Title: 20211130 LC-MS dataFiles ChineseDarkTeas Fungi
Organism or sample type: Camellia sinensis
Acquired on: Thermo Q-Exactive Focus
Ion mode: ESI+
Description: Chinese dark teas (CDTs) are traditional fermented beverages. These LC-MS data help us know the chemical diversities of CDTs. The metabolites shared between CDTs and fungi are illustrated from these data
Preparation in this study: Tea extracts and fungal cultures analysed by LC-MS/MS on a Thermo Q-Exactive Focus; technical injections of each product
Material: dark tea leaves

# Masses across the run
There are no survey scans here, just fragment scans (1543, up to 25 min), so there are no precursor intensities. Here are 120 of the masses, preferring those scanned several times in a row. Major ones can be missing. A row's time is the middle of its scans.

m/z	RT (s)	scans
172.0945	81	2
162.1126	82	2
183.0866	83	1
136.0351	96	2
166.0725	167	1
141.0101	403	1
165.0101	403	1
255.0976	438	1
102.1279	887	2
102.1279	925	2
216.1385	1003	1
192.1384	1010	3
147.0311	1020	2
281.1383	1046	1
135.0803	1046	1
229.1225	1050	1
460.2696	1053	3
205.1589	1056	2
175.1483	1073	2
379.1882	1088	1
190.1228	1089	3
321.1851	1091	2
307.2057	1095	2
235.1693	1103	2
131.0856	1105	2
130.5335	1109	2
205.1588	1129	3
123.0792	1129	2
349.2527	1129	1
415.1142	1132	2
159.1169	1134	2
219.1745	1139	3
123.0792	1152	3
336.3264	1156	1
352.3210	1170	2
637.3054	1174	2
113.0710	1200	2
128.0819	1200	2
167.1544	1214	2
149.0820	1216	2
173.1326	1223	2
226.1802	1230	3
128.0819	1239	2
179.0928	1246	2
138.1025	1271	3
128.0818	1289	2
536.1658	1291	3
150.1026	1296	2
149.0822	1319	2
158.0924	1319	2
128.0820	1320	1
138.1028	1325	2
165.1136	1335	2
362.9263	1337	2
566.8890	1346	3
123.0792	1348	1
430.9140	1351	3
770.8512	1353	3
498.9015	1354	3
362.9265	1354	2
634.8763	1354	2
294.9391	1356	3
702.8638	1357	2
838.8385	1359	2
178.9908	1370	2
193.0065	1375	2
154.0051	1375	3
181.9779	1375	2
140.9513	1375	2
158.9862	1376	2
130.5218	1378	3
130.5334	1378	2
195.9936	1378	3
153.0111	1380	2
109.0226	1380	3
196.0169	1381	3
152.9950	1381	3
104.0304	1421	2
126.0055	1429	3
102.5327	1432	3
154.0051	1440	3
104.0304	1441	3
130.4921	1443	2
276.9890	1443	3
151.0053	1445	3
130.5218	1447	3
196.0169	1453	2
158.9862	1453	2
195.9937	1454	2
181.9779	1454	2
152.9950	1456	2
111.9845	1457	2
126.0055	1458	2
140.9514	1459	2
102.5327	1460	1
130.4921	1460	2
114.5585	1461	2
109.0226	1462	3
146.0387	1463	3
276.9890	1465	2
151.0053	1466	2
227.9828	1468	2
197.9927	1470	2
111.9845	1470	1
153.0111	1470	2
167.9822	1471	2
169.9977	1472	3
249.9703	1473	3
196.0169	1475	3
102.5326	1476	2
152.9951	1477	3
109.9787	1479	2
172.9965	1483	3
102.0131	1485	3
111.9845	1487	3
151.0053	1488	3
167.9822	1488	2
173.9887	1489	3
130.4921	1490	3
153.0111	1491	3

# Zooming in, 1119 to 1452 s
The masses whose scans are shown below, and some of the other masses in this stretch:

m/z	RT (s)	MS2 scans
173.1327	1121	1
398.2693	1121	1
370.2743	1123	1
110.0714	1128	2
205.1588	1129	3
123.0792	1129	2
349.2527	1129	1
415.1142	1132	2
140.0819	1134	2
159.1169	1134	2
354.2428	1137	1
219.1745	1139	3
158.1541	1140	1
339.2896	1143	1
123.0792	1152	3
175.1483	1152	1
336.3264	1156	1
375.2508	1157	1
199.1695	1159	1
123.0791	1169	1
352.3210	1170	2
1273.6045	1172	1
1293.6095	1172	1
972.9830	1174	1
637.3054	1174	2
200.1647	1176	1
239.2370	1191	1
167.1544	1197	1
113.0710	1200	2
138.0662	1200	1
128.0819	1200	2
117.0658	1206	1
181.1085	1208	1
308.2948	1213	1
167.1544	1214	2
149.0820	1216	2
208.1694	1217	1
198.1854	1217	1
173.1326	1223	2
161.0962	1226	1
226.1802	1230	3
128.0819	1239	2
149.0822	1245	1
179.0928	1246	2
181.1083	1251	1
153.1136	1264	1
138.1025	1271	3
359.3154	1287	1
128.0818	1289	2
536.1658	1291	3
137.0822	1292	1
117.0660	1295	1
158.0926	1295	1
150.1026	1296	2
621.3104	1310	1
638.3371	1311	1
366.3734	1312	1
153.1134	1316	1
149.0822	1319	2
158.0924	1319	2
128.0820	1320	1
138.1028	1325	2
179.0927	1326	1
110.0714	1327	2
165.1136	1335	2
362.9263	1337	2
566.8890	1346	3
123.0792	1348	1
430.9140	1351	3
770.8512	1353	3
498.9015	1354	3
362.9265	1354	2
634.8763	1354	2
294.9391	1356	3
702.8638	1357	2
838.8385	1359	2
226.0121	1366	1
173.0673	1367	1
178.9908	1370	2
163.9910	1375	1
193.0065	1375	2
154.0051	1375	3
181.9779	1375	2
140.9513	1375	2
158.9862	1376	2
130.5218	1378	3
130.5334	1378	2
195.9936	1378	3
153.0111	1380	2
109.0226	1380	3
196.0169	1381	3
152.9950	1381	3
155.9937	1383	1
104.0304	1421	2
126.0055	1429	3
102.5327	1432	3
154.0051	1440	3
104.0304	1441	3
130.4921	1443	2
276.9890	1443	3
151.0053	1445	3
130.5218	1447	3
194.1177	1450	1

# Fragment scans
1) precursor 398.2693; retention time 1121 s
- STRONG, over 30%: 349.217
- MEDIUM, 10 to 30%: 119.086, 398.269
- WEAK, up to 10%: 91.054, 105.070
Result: Ion formula C25H36NO3+; adduct and structure open.
Fragment ions:
- 398.269 C25H36NO3+ precursor
- 349.217 C24H29O2+
- 119.086 C9H11+
- 105.070 C8H9+

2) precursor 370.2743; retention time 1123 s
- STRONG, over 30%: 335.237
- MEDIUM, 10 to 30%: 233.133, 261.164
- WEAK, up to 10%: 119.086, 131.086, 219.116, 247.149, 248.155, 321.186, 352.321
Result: Ion formula C24H36NO2+; adduct and structure open.
Fragment ions:
- 335.237 C24H31O+ (H2O + NH3 lost)
- 131.086 C10H11+

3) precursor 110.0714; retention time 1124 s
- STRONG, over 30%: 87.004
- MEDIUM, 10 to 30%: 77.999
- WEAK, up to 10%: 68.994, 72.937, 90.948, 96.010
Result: Tentative composition C5H8N3+. A better scan would help confirm this. Some main peaks are unassigned, so the spectrum may be mixed.

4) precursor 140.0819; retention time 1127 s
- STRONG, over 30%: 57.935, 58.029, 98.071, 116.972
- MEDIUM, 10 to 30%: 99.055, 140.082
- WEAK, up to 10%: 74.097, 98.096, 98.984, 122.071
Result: Ion formula C6H10N3O+; adduct and structure open. A better scan would help confirm this.

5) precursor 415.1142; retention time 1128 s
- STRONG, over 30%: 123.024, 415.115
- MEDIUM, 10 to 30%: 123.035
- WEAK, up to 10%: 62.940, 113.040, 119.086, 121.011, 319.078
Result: C26H17F2O3+; most likely C26H16F2O3 as [M+H]+. No structure assigned. Likely class: Benzene and substituted derivatives.
Fragment ions:
- 415.115 C26H17F2O3+ precursor
- 319.078 C20H12FO3+ (C6H5F lost)
- 123.024 C7H4FO+
Possible structures for C26H16F2O3 [M+H]+ (probability):
- 49% O=C(c1ccc(F)cc1)c1ccc(Oc2ccc(C(=O)c3ccc(F)cc3)cc2)cc1
- 5% O=C(c1ccc(Oc2ccc(C(=O)c3cccc(F)c3)cc2)cc1)c1cccc(F)c1
- 46% something else

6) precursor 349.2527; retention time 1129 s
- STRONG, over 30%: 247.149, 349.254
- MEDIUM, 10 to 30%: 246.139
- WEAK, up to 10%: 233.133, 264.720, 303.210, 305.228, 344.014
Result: Tentative composition C25H33O+.
Fragment ions:
- 349.254 C25H33O+ precursor
- 247.149 C19H19+
- 233.133 C18H17+
Possible structures for C25H32O [M+H]+ (probability):
- 20% CCC1(O)CC(C)(C)c2cc(C(C)=Cc3ccccc3)ccc2C1(C)C
- 7% CCOC1CC(C)(C)c2cc(C(C)=Cc3ccccc3)ccc2C1(C)C
- 7% CCOC1CC(C)(C)c2ccc(C(C)=Cc3ccccc3)cc2C1(C)C
- 4% COCc1ccc(C=C(C)c2ccc3c(c2)C(C)(C)CCC3(C)C)cc1
- 4% CCC1(O)CC(C)(C)c2ccc(C(C)=Cc3ccccc3)cc2C1(C)C
- 58% something else

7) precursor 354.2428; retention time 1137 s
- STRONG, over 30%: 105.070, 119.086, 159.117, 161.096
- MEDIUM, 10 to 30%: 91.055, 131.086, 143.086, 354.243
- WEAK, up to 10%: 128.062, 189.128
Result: C23H32NO2+; most likely C23H28O2 as [M+NH4]+. No structure assigned.
Fragment ions:
- 354.243 C23H32NO2+ precursor
- 189.128 C13H17O+
- 161.096 C11H13O+
- 159.117 C12H15+
- 143.086 C11H11+
- 131.086 C10H11+
- 119.086 C9H11+
- 105.070 C8H9+
- 91.055 C7H7+

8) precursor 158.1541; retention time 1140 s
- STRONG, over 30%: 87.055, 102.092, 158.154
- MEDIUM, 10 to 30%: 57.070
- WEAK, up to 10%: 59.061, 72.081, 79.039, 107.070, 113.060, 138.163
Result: C9H20NO+; most likely C9H19NO as [M+H]+. No structure assigned.
Fragment ions:
- 158.154 C9H20NO+ precursor
- 102.092 C5H12NO+ (C4H8 lost)
- 72.081 C4H10N+ (C5H10O lost)
- 57.070 C4H9+

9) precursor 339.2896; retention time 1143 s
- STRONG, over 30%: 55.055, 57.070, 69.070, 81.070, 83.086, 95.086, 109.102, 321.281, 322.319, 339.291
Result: Ion formula C21H39O3+; adduct and structure open.
Fragment ions:
- 339.291 C21H39O3+ precursor
- 321.281 C21H37O2+ (H2O lost)
- 109.102 C8H13+
- 95.086 C7H11+
- 83.086 C6H11+
- 81.070 C6H9+
- 69.070 C5H9+
- 57.070 C4H9+
- 55.055 C4H7+

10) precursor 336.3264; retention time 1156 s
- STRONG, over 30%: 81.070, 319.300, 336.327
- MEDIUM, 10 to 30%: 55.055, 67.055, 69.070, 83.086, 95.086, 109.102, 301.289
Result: Ion formula C22H42NO+; adduct and structure open.
Fragment ions:
- 336.327 C22H42NO+ precursor
- 319.300 C22H39O+ (NH3 lost)
- 301.289 C22H37+ (H2O + NH3 lost)
- 109.102 C8H13+
- 95.086 C7H11+
- 83.086 C6H11+
- 81.070 C6H9+
- 69.070 C5H9+
- 67.055 C5H7+
- 55.055 C4H7+

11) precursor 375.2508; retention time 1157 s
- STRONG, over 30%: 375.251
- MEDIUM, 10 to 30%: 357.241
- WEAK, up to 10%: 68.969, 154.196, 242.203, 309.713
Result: Ion formula C21H36NaO4+; adduct and structure open.
Fragment ions:
- 375.251 C21H36NaO4+ precursor
- 357.241 C21H34NaO3+ (H2O lost)
Possible structures for C21H36O4 [M+Na]+ (probability):
- 28% CCCCCC(C)(O)C=CC1CCC(=O)C1CCCCCCC(=O)O
- 72% something else

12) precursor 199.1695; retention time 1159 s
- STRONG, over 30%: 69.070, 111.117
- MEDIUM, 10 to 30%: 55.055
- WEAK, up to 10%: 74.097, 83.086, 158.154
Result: Ion formula C12H23O2+; adduct and structure open.
Fragment ions:
- 111.117 C8H15+ (C4H8O2 lost)
- 69.070 C5H9+
- 55.055 C4H7+
Possible structures for C12H24O3 [M+H-H2O]+ (probability):
- 16% CC(C)C(=O)OCC(C)(C)C(O)C(C)C
- 84% something else

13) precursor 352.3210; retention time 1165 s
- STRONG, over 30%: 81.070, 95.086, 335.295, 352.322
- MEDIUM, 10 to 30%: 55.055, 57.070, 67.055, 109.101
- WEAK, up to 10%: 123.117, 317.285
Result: Ion formula C22H42NO2+; adduct and structure open.
Fragment ions:
- 352.322 C22H42NO2+ precursor
- 335.295 C22H39O2+ (NH3 lost)
- 317.285 C22H37O+ (H2O + NH3 lost)
- 123.117 C9H15+
- 109.101 C8H13+
- 95.086 C7H11+
- 81.070 C6H9+
- 67.055 C5H7+
- 57.070 C4H9+
- 55.055 C4H7+

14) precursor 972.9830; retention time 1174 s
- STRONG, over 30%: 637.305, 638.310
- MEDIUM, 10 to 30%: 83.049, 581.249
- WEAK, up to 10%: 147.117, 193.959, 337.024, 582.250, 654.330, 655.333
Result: Small ions: 147.117 C11H15+, 83.049 C5H7O+.

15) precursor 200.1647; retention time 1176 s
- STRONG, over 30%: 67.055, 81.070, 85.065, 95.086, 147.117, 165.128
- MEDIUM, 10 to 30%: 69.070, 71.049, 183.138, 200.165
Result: Ion formula C11H22NO2+; adduct and structure open.
Fragment ions:
- 200.165 C11H22NO2+ precursor
- 183.138 C11H19O2+ (NH3 lost)
- 165.128 C11H17O+ (H2O + NH3 lost)
- 147.117 C11H15+ (2 H2O + NH3 lost)
- 95.086 C7H11+
- 85.065 C5H9O+
- 81.070 C6H9+
- 71.049 C4H7O+
- 69.070 C5H9+
- 67.055 C5H7+

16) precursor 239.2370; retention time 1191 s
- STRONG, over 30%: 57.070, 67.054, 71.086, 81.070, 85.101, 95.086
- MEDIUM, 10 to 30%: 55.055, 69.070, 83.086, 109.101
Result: Ion formula C16H31O+; adduct and structure open. Likely class: Fatty Acyls.
Fragment ions:
- 109.101 C8H13+
- 95.086 C7H11+
- 85.101 C6H13+
- 83.086 C6H11+
- 81.070 C6H9+
- 71.086 C5H11+
- 69.070 C5H9+
- 67.054 C5H7+
- 57.070 C4H9+
- 55.055 C4H7+

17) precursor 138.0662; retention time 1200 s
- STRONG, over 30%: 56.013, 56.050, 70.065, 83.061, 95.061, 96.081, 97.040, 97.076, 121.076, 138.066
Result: Ion formula C6H8N3O+; adduct and structure open.
Fragment ions:
- 138.066 C6H8N3O+ precursor
- 97.040 C4H5N2O+ (C2H3N lost)
- 95.061 C5H7N2+ (HNCO lost)
- 83.061 C4H7N2+ (C2HNO lost)
- 70.065 C4H8N+ (C2N2O lost)
- 56.050 C3H6N+ (C3H2N2O lost)
- 56.013 C2H2NO+ (C4H6N2 lost)

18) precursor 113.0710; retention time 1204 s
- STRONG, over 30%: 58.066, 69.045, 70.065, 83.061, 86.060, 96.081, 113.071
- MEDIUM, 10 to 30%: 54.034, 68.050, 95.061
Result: C5H9N2O+; most likely C5H8N2O as [M+H]+. No structure assigned.
Fragment ions:
- 113.071 C5H9N2O+ precursor
- 95.061 C5H7N2+ (H2O lost)
- 86.060 C4H8NO+ (HCN lost)
- 83.061 C4H7N2+ (CH2O lost)
- 70.065 C4H8N+ (HNCO lost)
- 69.045 C3H5N2+ (C2H4O lost)
- 68.050 C4H6N+ (CH3NO lost)
- 58.066 C3H8N+ (C2HNO lost)
- 54.034 C3H4N+ (C2H5NO lost)

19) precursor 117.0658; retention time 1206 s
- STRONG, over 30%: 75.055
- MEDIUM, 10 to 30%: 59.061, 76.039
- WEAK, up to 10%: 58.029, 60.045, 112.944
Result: C4H9N2O2+; most likely C4H8N2O2 as [M+H]+. No structure assigned.
Fragment ions:
- 76.039 C2H6NO2+ (C2H3N lost)
- 75.055 C2H7N2O+ (C2H2O lost)
- 60.045 C2H6NO+ (C2H3NO lost)
- 59.061 C2H7N2+ (C2H2O2 lost)
- 58.029 C2H4NO+ (C2H5NO lost)
Possible structures for C4H8N2O2 [M+H]+ (probability):
- 8% N-[(Z)-methoxyiminomethyl]acetamide, CON=CNC(C)=O
- 7% CC(=O)NNC(C)=O
- 5% methyl N'-acetylcarbamimidate, COC(N)=NC(C)=O
- 80% something else

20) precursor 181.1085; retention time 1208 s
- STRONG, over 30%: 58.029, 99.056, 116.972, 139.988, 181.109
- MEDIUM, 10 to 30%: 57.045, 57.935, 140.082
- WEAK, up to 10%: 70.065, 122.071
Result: Ion formula C8H13N4O+; adduct and structure open. This ion alone may not settle the call.
Fragment ions:
- 181.109 C8H13N4O+ precursor
- 140.082 C6H10N3O+ (C2H3N lost)
- 122.071 C6H8N3+ (C2H5NO lost)
- 99.056 C4H7N2O+ (C4H6N2 lost)
- 70.065 C4H8N+
- 58.029 C2H4NO+
- 57.045 C2H5N2+

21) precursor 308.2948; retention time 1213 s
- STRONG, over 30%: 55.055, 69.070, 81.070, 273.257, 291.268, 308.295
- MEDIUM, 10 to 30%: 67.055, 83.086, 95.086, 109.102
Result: Ion formula C20H38NO+; adduct and structure open.
Fragment ions:
- 308.295 C20H38NO+ precursor
- 291.268 C20H35O+ (NH3 lost)
- 273.257 C20H33+ (H2O + NH3 lost)
- 109.102 C8H13+
- 95.086 C7H11+
- 83.086 C6H11+
- 81.070 C6H9+
- 69.070 C5H9+
- 67.055 C5H7+
- 55.055 C4H7+

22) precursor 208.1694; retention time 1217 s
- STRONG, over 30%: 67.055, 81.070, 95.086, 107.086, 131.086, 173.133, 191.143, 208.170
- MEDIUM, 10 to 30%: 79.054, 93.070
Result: Ion formula C13H22NO+; adduct and structure open.
Fragment ions:
- 208.170 C13H22NO+ precursor
- 191.143 C13H19O+ (NH3 lost)
- 173.133 C13H17+ (H2O + NH3 lost)
- 131.086 C10H11+
- 107.086 C8H11+
- 95.086 C7H11+
- 93.070 C7H9+
- 81.070 C6H9+
- 79.054 C6H7+
- 67.055 C5H7+

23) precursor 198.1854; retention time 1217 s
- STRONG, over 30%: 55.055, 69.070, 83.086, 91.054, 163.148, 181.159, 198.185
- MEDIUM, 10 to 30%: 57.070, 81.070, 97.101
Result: Ion formula C12H24NO+; adduct and structure open. Likely class: Fatty Acyls.
Fragment ions:
- 198.185 C12H24NO+ precursor
- 181.159 C12H21O+ (NH3 lost)
- 163.148 C12H19+ (H2O + NH3 lost)
- 97.101 C7H13+
- 91.054 C7H7+
- 83.086 C6H11+
- 81.070 C6H9+
- 69.070 C5H9+
- 57.070 C4H9+
- 55.055 C4H7+
Possible structures for C12H25NO2 [M+H-H2O]+ (probability):
- 7% 3-hydroxydodecanamide, CCCCCCCCCC(O)CC(N)=O
- 3% CCCCCCC(O)CCCCC(N)=O (in silico)
- 90% something else

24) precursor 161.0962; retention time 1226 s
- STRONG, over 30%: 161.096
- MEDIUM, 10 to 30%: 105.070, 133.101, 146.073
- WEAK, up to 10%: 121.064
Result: Ion formula C11H13O+; adduct and structure open.
Fragment ions:
- 161.096 C11H13O+ precursor
- 146.073 C10H10O+•
- 133.101 C10H13+ (CO lost)
- 121.064 C8H9O+ (C3H4 lost)
- 105.070 C8H9+ (C3H4O lost)
Possible structures (probability):
- 4% 2,8-dimethyl-3,4-dihydro-2H-chromen-4-ol, Cc1cccc2c1OC(C)CC2O as [M+H-H2O]+
- 3% 2,6-dimethyl-2H-chromene, Cc1ccc2c(c1)C=CC(C)O2 as [M+H]+
- 3% 2,7-dimethyl-2H-chromene, Cc1ccc2c(c1)OC(C)C=C2 as [M+H]+
- 3% Cc1ccc2c(c1)C(O)C(C)CO2 as [M+H-H2O]+ (in silico)
- 87% something else

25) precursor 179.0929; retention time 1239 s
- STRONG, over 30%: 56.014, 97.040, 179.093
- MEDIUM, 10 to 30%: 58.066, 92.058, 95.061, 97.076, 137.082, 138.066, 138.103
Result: Ion formula C8H11N4O+; adduct and structure open.
Fragment ions:
- 179.093 C8H11N4O+ precursor
- 138.066 C6H8N3O+ (C2H3N lost)
- 137.082 C6H9N4+ (C2H2O lost)
- 97.076 C5H9N2+ (C3H2N2O lost)
- 97.040 C4H5N2O+ (C4H6N2 lost)
- 95.061 C5H7N2+ (C3H4N2O lost)
- 58.066 C3H8N+
- 56.014 C2H2NO+

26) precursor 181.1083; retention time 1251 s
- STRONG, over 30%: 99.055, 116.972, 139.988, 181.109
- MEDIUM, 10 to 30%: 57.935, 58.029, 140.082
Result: Ion formula C8H13N4O+; adduct and structure open. This ion alone may not settle the call.
Fragment ions:
- 181.109 C8H13N4O+ precursor
- 140.082 C6H10N3O+ (C2H3N lost)
- 99.055 C4H7N2O+ (C4H6N2 lost)
- 58.029 C2H4NO+

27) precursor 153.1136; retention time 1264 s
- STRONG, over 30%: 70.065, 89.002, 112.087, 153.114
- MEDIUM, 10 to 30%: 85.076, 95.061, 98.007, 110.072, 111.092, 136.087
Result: Ion formula C7H13N4+; adduct and structure open.
Fragment ions:
- 153.114 C7H13N4+ precursor
- 136.087 C7H10N3+ (NH3 lost)
- 112.087 C5H10N3+ (C2H3N lost)
- 111.092 C6H11N2+ (CH2N2 lost)
- 110.072 C5H8N3+ (C2H5N lost)
- 95.061 C5H7N2+ (C2H6N2 lost)
- 85.076 C4H9N2+ (C3H4N2 lost)
- 70.065 C4H8N+ (C3H5N3 lost)

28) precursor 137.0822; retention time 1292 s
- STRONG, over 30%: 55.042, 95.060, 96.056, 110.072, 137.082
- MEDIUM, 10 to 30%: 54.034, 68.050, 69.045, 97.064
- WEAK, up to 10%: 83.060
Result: Ion formula C6H9N4+; adduct and structure open.
Fragment ions:
- 137.082 C6H9N4+ precursor
- 110.072 C5H8N3+ (HCN lost)
- 96.056 C4H6N3+ (C2H3N lost)
- 95.060 C5H7N2+ (CH2N2 lost)
- 83.060 C4H7N2+ (C2H2N2 lost)
- 69.045 C3H5N2+ (C3H4N2 lost)
- 68.050 C4H6N+ (C2H3N3 lost)
- 54.034 C3H4N+ (C3H5N3 lost)

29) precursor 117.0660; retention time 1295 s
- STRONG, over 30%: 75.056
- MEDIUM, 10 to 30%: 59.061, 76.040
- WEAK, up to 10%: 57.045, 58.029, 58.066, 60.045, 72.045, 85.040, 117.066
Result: C4H9N2O2+; most likely C4H8N2O2 as [M+H]+. No structure assigned.
Fragment ions:
- 117.066 C4H9N2O2+ precursor
- 85.040 C3H5N2O+ (CH4O lost)
- 76.040 C2H6NO2+ (C2H3N lost)
- 75.056 C2H7N2O+ (C2H2O lost)
- 72.045 C3H6NO+ (CH3NO lost)
- 60.045 C2H6NO+ (C2H3NO lost)
- 59.061 C2H7N2+ (C2H2O2 lost)
- 58.066 C3H8N+ (CHNO2 lost)
- 58.029 C2H4NO+ (C2H5NO lost)
- 57.045 C2H5N2+ (C2H4O2 lost)
Possible structures for C4H8N2O2 [M+H]+ (probability):
- 8% N-[(Z)-methoxyiminomethyl]acetamide, CON=CNC(C)=O
- 7% CC(=O)NNC(C)=O
- 5% methyl N'-acetylcarbamimidate, COC(N)=NC(C)=O
- 80% something else

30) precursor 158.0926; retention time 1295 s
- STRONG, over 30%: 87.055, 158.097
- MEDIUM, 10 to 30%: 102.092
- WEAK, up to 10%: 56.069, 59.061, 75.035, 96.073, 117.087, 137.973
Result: Ion formula C6H12N3O2+; adduct and structure open.
Fragment ions:
- 102.092 C5H12NO+ (CN2O lost)
- 87.055 C3H7N2O+ (C3H5NO lost)
- 59.061 C2H7N2+ (C4H5NO2 lost)

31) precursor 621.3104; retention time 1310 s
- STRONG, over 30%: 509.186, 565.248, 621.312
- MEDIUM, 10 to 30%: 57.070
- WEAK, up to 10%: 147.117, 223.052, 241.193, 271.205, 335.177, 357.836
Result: C33H51O7P2+; most likely C33H50O7P2 as [M+H]+. No structure assigned. A better scan would help confirm this.
Fragment ions:
- 621.312 C33H51O7P2+ precursor
- 565.248 C29H43O7P2+ (C4H8 lost)
- 509.186 C25H35O7P2+
- 271.205 C19H27O+
- 223.052 C11H12O3P+
- 147.117 C11H15+
- 57.070 C4H9+

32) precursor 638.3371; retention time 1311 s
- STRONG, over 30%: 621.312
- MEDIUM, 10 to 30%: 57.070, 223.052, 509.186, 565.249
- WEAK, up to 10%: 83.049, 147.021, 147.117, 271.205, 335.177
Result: Appears at about the same time as scan 31, and together they fit one molecule, C33H50O7P2, as [M+H]+ there and [M+NH4]+ here. [M+NH4]+ of C33H50O7P2; best candidate, uncertain: CC(C)(C)c1ccc(OP2OCC3(CO2)COP(=O)(Oc2ccc(C(C)(C)C)cc2C(C)(C)C)OC3)c(C(C)(C)C)c1.
Fragment ions:
- 621.312 C33H51O7P2+ (NH3 lost)
- 565.249 C29H43O7P2+ (C4H11N lost)
- 509.186 C25H35O7P2+
- 335.177 C19H28O3P+
- 271.205 C19H27O+
- 223.052 C11H12O3P+
- 147.117 C11H15+
- 147.021 C5H8O3P+
- 83.049 C5H7O+
- 57.070 C4H9+
Possible structures for C33H50O7P2 [M+NH4]+ (probability):
- 52% CC(C)(C)c1ccc(OP2OCC3(CO2)COP(=O)(Oc2ccc(C(C)(C)C)cc2C(C)(C)C)OC3)c(C(C)(C)C)c1
- 48% something else

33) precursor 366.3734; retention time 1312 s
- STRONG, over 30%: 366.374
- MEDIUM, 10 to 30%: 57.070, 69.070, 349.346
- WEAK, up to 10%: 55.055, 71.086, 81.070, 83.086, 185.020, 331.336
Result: Ion formula C24H48NO+; adduct and structure open.
Fragment ions:
- 366.374 C24H48NO+ precursor
- 349.346 C24H45O+ (NH3 lost)
- 331.336 C24H43+ (H2O + NH3 lost)
- 83.086 C6H11+
- 81.070 C6H9+
- 71.086 C5H11+
- 69.070 C5H9+
- 57.070 C4H9+
- 55.055 C4H7+

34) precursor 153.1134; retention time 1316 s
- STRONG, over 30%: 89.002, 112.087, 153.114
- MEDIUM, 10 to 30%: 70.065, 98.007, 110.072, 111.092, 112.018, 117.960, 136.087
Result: Ion formula C7H13N4+; adduct and structure open.

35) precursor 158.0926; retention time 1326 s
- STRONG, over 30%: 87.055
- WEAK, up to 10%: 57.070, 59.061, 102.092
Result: Ion formula C6H12N3O2+; adduct and structure open.
Fragment ions:
- 102.092 C5H12NO+ (CN2O lost)
- 87.055 C3H7N2O+ (C3H5NO lost)
- 59.061 C2H7N2+ (C4H5NO2 lost)
- 57.070 C4H9+

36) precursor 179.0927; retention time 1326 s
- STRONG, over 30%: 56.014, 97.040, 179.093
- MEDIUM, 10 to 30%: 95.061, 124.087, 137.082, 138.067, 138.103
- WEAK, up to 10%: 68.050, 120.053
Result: Ion formula C8H11N4O+; adduct and structure open.
Fragment ions:
- 179.093 C8H11N4O+ precursor
- 138.067 C6H8N3O+ (C2H3N lost)
- 137.082 C6H9N4+ (C2H2O lost)
- 124.087 C6H10N3+ (C2HNO lost)
- 97.040 C4H5N2O+ (C4H6N2 lost)
- 95.061 C5H7N2+ (C3H4N2O lost)
- 68.050 C4H6N+
- 56.014 C2H2NO+

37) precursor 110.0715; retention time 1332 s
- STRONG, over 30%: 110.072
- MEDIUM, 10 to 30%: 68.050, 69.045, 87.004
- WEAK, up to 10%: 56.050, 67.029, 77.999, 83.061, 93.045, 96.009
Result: Ion formula C5H8N3+; adduct and structure open.
Fragment ions:
- 110.072 C5H8N3+ precursor
- 93.045 C5H5N2+ (NH3 lost)
- 83.061 C4H7N2+ (HCN lost)
- 69.045 C3H5N2+ (C2H3N lost)
- 68.050 C4H6N+ (CH2N2 lost)
- 67.029 C3H3N2+ (C2H5N lost)
- 56.050 C3H6N+ (C2H2N2 lost)

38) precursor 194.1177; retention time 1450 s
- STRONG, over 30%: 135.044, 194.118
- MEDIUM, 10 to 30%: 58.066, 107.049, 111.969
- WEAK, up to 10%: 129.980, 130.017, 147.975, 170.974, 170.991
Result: C11H16NO2+; most likely C11H15NO2 as [M+H]+. No structure assigned.
Fragment ions:
- 194.118 C11H16NO2+ precursor
- 135.044 C8H7O2+ (C3H9N lost)
- 107.049 C7H7O+ (C4H9NO lost)
- 58.066 C3H8N+
Possible structures for C11H15NO2 [M+H]+ (probability):
- 7% Butyl 4-aminobenzoate, CCCCOC(=O)c1ccc(N)cc1
- 4% pentyl pyridine-4-carboxylate, CCCCCOC(=O)c1ccncc1
- 89% something else

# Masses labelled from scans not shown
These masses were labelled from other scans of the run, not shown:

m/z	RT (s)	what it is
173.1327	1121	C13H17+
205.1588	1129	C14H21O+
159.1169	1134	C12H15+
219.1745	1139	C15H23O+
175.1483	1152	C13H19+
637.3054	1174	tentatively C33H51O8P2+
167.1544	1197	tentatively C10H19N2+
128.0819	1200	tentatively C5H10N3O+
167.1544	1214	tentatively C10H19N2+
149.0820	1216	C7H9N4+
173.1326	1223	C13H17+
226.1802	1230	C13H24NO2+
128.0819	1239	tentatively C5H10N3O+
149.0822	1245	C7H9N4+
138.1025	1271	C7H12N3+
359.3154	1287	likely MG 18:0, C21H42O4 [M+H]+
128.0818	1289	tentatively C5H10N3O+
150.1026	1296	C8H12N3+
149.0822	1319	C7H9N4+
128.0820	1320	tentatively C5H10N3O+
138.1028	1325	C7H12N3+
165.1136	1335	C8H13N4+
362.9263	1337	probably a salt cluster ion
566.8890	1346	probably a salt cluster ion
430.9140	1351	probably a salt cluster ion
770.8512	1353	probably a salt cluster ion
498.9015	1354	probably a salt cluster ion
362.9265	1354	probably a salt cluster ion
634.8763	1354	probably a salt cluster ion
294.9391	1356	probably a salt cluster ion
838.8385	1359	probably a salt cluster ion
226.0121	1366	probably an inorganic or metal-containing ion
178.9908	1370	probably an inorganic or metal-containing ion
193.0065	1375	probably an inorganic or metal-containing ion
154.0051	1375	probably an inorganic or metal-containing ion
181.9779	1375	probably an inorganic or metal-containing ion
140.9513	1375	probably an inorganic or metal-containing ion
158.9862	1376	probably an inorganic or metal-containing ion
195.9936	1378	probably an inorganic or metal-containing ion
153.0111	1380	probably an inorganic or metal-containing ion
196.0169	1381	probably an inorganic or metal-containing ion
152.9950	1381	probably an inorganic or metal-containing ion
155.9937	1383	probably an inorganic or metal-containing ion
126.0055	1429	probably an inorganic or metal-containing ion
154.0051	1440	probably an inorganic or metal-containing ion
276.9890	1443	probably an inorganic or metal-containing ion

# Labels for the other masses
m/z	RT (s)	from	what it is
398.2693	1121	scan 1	C25H36NO3+
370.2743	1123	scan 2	C24H36NO2+
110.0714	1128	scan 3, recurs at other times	tentatively C5H8N3+ (the spectrum may be mixed) (perhaps background, or a peak's tail)
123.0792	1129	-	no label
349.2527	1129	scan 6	tentatively C25H33O+
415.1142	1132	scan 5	probably C26H16F2O3 [M+H]+
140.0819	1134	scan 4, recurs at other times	probably C6H10N3O+ (perhaps background, or a peak's tail)
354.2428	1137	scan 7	probably C23H28O2 [M+NH4]+
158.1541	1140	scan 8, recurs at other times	probably C9H19NO [M+H]+ (perhaps background, or a peak's tail)
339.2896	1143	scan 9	C21H39O3+
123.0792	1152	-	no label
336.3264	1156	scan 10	C22H42NO+
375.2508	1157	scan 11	C21H36NaO4+
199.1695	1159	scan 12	C12H23O2+
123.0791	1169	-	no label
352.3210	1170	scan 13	C22H42NO2+
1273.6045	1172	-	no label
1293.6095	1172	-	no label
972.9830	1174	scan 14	no label
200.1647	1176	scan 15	C11H22NO2+
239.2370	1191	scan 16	C16H31O+
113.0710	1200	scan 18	probably C5H8N2O [M+H]+
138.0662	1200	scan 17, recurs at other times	C6H8N3O+ (perhaps background, or a peak's tail)
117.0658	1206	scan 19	probably C4H8N2O2 [M+H]+
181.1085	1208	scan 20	probably C8H13N4O+
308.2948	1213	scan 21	C20H38NO+
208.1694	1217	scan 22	C13H22NO+
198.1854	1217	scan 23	C12H24NO+
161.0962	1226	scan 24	C11H13O+
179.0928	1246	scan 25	C8H11N4O+
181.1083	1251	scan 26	probably C8H13N4O+
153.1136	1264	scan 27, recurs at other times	C7H13N4+ (perhaps background, or a peak's tail)
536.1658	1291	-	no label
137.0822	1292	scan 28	C6H9N4+
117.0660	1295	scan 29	probably C4H8N2O2 [M+H]+
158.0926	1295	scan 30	C6H12N3O2+
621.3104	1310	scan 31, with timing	probably [M+H]+ of the molecule that gives 638.3371 (C33H50O7P2), usually a lab contaminant
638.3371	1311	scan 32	tentatively CC(C)(C)c1ccc(OP2OCC3(CO2)COP(=O)(Oc2ccc(C(C)(C)C)cc2C(C)(C)C)OC3)c(C(C)(C)C)c1, C33H50O7P2 [M+NH4]+, usually a lab contaminant
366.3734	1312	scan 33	C24H48NO+
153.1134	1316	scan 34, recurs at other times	probably C7H13N4+ (perhaps background, or a peak's tail)
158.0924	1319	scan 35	C6H12N3O2+
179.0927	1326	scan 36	C8H11N4O+
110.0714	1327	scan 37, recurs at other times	C5H8N3+ (perhaps background, or a peak's tail)
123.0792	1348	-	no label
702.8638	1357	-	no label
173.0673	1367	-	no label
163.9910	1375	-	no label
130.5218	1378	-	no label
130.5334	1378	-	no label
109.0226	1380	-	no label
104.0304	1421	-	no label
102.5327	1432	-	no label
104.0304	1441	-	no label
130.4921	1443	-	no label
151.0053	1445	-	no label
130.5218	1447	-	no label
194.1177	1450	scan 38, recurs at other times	probably C11H15NO2 [M+H]+ (perhaps background, or a peak's tail)

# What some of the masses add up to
- At 1311 s, 2 masses probably come from one molecule, tentatively CC(C)(C)c1ccc(OP2OCC3(CO2)COP(=O)(Oc2ccc(C(C)(C)C)cc2C(C)(C)C)OC3)c(C(C)(C)C)c1 (C33H50O7P2), usually a lab contaminant: 638.3371 [M+NH4]+ and 621.3104 [M+H]+.